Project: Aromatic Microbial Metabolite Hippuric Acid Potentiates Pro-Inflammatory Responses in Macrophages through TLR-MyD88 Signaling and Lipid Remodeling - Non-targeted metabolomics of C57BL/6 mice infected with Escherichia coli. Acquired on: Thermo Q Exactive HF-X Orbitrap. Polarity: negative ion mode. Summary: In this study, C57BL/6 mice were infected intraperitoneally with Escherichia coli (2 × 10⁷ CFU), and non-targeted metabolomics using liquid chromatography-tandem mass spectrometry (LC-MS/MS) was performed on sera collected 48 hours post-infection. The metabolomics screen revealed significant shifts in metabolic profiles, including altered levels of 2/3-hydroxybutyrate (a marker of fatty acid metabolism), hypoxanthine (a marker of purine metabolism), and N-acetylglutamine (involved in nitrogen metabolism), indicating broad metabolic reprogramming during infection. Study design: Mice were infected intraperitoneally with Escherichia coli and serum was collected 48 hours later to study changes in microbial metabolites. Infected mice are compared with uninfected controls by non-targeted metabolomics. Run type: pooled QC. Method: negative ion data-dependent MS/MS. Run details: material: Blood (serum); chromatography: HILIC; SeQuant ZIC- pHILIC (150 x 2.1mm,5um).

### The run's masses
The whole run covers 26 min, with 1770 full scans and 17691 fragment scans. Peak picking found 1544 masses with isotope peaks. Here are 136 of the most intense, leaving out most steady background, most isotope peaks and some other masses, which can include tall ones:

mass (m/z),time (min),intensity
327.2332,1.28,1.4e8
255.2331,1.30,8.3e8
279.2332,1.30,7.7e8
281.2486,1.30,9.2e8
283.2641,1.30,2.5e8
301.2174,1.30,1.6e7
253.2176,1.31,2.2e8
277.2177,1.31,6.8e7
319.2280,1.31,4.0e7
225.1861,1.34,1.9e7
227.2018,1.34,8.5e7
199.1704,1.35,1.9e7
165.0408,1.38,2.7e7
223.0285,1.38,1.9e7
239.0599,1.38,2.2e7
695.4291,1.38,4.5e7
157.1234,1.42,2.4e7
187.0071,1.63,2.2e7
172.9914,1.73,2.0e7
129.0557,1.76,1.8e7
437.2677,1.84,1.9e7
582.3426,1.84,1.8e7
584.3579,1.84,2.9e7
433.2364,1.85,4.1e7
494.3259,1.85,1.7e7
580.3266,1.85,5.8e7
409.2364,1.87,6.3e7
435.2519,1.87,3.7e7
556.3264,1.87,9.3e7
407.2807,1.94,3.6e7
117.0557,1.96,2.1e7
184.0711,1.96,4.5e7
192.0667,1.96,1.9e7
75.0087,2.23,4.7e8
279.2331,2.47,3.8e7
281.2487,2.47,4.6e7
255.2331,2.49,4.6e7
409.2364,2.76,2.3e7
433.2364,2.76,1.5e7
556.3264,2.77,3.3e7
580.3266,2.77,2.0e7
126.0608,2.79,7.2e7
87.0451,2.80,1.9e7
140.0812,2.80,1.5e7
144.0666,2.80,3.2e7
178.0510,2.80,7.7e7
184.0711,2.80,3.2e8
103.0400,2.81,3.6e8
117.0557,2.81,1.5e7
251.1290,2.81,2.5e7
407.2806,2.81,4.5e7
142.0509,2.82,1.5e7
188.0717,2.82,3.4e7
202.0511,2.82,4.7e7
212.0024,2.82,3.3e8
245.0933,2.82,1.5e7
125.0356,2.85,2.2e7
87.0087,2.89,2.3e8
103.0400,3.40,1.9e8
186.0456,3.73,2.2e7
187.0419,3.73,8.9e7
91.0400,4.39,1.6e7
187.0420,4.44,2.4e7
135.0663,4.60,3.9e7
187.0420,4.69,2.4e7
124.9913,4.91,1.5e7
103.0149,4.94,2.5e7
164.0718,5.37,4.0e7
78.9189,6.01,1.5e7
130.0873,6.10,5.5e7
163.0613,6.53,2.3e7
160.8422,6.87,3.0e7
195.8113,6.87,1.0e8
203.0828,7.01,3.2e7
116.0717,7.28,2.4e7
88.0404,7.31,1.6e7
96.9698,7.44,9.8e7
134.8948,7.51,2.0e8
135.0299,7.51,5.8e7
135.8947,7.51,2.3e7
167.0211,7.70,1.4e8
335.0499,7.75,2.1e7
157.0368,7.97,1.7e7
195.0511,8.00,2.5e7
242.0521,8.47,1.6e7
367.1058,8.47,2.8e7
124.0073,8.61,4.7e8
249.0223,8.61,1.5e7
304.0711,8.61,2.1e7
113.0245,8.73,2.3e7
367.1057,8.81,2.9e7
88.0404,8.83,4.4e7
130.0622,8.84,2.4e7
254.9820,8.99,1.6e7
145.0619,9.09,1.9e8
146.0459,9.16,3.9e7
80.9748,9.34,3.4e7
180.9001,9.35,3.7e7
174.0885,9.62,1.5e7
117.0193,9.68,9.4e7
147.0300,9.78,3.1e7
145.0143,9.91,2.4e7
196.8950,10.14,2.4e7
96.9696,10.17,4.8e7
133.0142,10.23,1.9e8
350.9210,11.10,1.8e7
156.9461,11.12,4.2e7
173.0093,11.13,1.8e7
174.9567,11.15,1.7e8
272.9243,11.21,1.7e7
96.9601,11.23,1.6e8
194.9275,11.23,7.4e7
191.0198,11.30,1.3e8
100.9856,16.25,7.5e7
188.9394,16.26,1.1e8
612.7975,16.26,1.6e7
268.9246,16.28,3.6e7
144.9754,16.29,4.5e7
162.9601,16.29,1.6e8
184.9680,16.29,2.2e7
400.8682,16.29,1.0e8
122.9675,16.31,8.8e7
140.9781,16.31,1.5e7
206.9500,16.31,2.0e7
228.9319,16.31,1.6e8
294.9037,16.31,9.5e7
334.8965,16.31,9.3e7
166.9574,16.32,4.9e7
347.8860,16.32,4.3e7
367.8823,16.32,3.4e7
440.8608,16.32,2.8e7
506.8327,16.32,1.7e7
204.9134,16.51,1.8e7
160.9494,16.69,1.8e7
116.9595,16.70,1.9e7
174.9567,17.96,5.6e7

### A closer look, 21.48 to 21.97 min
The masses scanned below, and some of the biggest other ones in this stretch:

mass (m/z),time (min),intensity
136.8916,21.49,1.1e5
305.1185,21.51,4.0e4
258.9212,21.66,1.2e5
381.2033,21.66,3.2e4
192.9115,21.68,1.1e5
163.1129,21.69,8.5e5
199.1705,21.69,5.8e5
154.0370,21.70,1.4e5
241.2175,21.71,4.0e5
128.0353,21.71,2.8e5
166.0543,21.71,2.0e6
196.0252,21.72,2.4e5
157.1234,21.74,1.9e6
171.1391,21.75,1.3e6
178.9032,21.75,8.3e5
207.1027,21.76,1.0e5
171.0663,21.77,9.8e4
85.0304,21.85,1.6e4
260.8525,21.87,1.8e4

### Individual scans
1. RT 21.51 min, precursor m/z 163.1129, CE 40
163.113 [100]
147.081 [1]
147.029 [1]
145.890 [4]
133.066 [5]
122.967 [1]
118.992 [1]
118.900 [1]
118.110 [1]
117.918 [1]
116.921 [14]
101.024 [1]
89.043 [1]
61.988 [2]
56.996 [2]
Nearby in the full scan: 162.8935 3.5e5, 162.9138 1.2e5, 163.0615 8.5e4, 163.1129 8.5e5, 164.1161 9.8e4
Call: Ion formula C11H15O-; adduct and structure open.

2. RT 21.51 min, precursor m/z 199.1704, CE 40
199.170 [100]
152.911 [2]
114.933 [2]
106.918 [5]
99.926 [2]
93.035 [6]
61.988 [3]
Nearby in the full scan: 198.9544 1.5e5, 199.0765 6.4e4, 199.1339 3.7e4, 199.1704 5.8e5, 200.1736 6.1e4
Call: Tentative composition C12H23O2-.

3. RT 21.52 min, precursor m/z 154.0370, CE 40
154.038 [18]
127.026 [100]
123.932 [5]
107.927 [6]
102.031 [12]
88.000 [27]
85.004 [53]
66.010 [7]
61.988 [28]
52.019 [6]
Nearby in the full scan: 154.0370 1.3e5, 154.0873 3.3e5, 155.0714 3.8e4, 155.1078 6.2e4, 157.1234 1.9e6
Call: Mass differences fit HCN to 127.026. No confident formula. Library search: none. The spectrum may be mixed.

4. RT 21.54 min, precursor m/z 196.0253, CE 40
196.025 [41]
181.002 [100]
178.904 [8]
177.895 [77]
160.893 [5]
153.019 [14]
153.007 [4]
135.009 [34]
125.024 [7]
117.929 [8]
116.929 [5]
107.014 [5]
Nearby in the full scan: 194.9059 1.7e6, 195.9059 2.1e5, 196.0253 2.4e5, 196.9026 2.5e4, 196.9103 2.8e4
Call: Assigned product ions: 153.019 C7H5O4-, 125.024 C6H5O3-. Likely formula C8H7NO5 ([M-H]-, ion C8H6NO5-). Class: Benzene and substituted derivatives.
Structure candidates for C8H7NO5 [M-H]-, most likely first:
- 5-Nitrovanillin, COc1cc(C=O)cc([N+](=O)[O-])c1O (0.60)
- (4-hydroxy-3-methoxyphenyl)-nitromethanone, COc1cc(C(=O)[N+](=O)[O-])ccc1O (0.03)
- none of these (0.37)

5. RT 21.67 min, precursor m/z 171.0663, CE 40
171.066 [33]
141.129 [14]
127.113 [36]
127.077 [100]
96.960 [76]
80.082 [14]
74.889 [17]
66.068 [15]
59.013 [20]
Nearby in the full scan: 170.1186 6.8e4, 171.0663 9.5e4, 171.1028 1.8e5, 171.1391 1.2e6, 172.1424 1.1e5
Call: Mass differences fit CO2 to 127.077. Ion formula C8H11O4-; adduct and structure open. The spectrum may be mixed.

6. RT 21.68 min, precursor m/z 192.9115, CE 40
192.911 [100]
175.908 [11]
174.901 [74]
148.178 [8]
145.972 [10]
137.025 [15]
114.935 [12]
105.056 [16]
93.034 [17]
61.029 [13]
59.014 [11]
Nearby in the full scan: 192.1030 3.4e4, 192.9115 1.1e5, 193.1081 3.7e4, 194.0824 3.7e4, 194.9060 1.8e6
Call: Likely inorganic or metal-containing ion.

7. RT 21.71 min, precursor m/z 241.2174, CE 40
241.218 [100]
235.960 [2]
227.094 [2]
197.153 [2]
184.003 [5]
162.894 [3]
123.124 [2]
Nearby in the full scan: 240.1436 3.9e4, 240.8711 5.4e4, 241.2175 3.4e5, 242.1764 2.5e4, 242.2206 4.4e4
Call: Tentative composition C15H29O2-. This scan alone may not settle the call.

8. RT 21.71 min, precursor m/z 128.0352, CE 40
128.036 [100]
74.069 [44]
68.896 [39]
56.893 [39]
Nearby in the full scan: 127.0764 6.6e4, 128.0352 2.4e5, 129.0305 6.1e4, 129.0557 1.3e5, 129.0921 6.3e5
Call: Tentative composition C5H6NO3-. Much of the strong signal is not assigned to this ion.

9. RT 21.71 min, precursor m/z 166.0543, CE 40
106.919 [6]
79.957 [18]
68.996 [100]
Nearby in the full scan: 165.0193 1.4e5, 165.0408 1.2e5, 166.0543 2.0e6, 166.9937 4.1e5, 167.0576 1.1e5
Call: Tentative composition C5H12NO3S-. This scan alone may not settle the call. Much of the strong signal is not assigned to this ion.

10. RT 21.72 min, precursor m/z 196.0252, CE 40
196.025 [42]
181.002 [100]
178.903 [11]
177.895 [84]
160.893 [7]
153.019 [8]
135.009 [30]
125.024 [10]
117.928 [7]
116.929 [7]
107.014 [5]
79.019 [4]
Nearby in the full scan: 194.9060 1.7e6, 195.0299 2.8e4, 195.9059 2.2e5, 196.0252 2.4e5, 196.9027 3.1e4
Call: Fragments: 153.019 C7H5O4-, 125.024 C6H5O3-, 79.019 C5H3O-. Likely formula C8H7NO5 ([M-H]-, ion C8H6NO5-). Class: Benzene and substituted derivatives.
Structure candidates for C8H7NO5 [M-H]-, most likely first:
- 5-Nitrovanillin, COc1cc(C=O)cc([N+](=O)[O-])c1O (0.60)
- (4-hydroxy-3-methoxyphenyl)-nitromethanone, COc1cc(C(=O)[N+](=O)[O-])ccc1O (0.03)
- none of these (0.37)

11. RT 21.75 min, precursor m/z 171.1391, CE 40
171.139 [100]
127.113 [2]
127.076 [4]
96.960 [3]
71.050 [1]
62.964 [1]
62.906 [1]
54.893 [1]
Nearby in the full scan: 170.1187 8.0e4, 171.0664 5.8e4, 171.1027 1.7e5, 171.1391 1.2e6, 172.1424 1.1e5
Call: Likely formula C10H20O2 ([M-H]-, ion C10H19O2-).

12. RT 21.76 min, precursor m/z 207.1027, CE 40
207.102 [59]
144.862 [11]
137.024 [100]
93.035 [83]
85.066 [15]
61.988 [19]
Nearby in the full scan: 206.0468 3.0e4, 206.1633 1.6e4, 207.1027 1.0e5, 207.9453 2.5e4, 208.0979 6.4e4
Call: Ion formula C12H15O3-; adduct and structure open. Class: Benzene and substituted derivatives.

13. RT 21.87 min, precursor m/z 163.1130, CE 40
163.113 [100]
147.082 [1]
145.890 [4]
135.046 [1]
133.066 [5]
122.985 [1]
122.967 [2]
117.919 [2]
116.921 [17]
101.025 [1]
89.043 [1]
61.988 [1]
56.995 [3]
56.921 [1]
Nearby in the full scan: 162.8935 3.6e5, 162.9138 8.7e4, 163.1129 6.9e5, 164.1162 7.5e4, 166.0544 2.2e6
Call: Likely formula C11H16O ([M-H]-, ion C11H15O-).

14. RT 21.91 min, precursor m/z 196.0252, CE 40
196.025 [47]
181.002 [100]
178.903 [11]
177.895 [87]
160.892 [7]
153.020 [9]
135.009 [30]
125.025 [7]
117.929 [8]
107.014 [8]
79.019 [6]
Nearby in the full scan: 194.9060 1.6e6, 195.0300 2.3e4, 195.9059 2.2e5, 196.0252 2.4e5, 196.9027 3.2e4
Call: Peaks explained: 153.020 C7H5O4-, 125.025 C6H5O3-, 79.019 C5H3O-. Likely formula C8H7NO5 ([M-H]-, ion C8H6NO5-). Class: Benzene and substituted derivatives.
Structure candidates for C8H7NO5 [M-H]-, most likely first:
- 5-Nitrovanillin, COc1cc(C=O)cc([N+](=O)[O-])c1O (0.60)
- (4-hydroxy-3-methoxyphenyl)-nitromethanone, COc1cc(C(=O)[N+](=O)[O-])ccc1O (0.03)
- none of these (0.37)

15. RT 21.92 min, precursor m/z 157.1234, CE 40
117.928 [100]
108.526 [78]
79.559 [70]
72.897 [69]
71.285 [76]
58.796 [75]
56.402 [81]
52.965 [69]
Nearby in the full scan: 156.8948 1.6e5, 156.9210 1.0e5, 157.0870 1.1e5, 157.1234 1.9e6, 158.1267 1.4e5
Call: Tentative composition C9H17O2-. Much of the strong signal is not assigned to this ion.

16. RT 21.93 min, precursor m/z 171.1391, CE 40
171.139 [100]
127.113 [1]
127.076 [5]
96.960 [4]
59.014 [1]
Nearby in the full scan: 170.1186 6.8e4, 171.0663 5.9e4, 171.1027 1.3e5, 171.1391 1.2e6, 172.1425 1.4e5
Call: Assigned ions: 127.113 C8H15O-, 127.076 C7H11O2-. Likely formula C10H20O2 ([M-H]-, ion C10H19O2-).

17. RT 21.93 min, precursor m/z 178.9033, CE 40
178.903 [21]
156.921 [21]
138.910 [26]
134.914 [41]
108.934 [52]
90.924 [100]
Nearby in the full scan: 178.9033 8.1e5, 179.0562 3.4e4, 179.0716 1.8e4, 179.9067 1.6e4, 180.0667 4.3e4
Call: Likely inorganic or metal-containing ion.

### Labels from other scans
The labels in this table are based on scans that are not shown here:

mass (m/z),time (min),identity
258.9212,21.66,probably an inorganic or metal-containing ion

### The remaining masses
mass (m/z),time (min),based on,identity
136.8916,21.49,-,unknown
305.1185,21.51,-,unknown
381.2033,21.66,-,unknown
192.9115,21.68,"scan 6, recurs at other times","probably an inorganic or metal-containing ion (perhaps background, or a peak's tail)"
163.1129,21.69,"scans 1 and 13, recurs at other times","probably C11H16O [M-H]- (perhaps background, or a peak's tail)"
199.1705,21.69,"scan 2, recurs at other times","tentatively C12H23O2- (perhaps background, or a peak's tail)"
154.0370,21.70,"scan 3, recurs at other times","unknown (perhaps background, or a peak's tail)"
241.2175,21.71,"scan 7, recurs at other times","tentatively C15H29O2- (perhaps background, or a peak's tail)"
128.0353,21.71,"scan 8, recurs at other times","tentatively C5H6NO3- (the spectrum may be mixed) (perhaps background, or a peak's tail)"
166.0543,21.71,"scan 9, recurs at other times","tentatively C5H12NO3S- (the spectrum may be mixed) (perhaps background, or a peak's tail)"
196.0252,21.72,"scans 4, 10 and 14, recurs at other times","probably C8H7NO5 [M-H]- (perhaps background, or a peak's tail)"
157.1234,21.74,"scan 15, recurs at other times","tentatively C9H17O2- (the spectrum may be mixed) (perhaps background, or a peak's tail)"
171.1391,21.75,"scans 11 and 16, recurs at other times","probably C10H20O2 [M-H]- (perhaps background, or a peak's tail)"
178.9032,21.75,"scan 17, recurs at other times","probably an inorganic or metal-containing ion (perhaps background, or a peak's tail)"
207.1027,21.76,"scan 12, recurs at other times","C12H15O3- (perhaps background, or a peak's tail)"
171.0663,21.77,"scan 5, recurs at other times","probably C8H11O4- (the spectrum may be mixed) (perhaps background, or a peak's tail)"
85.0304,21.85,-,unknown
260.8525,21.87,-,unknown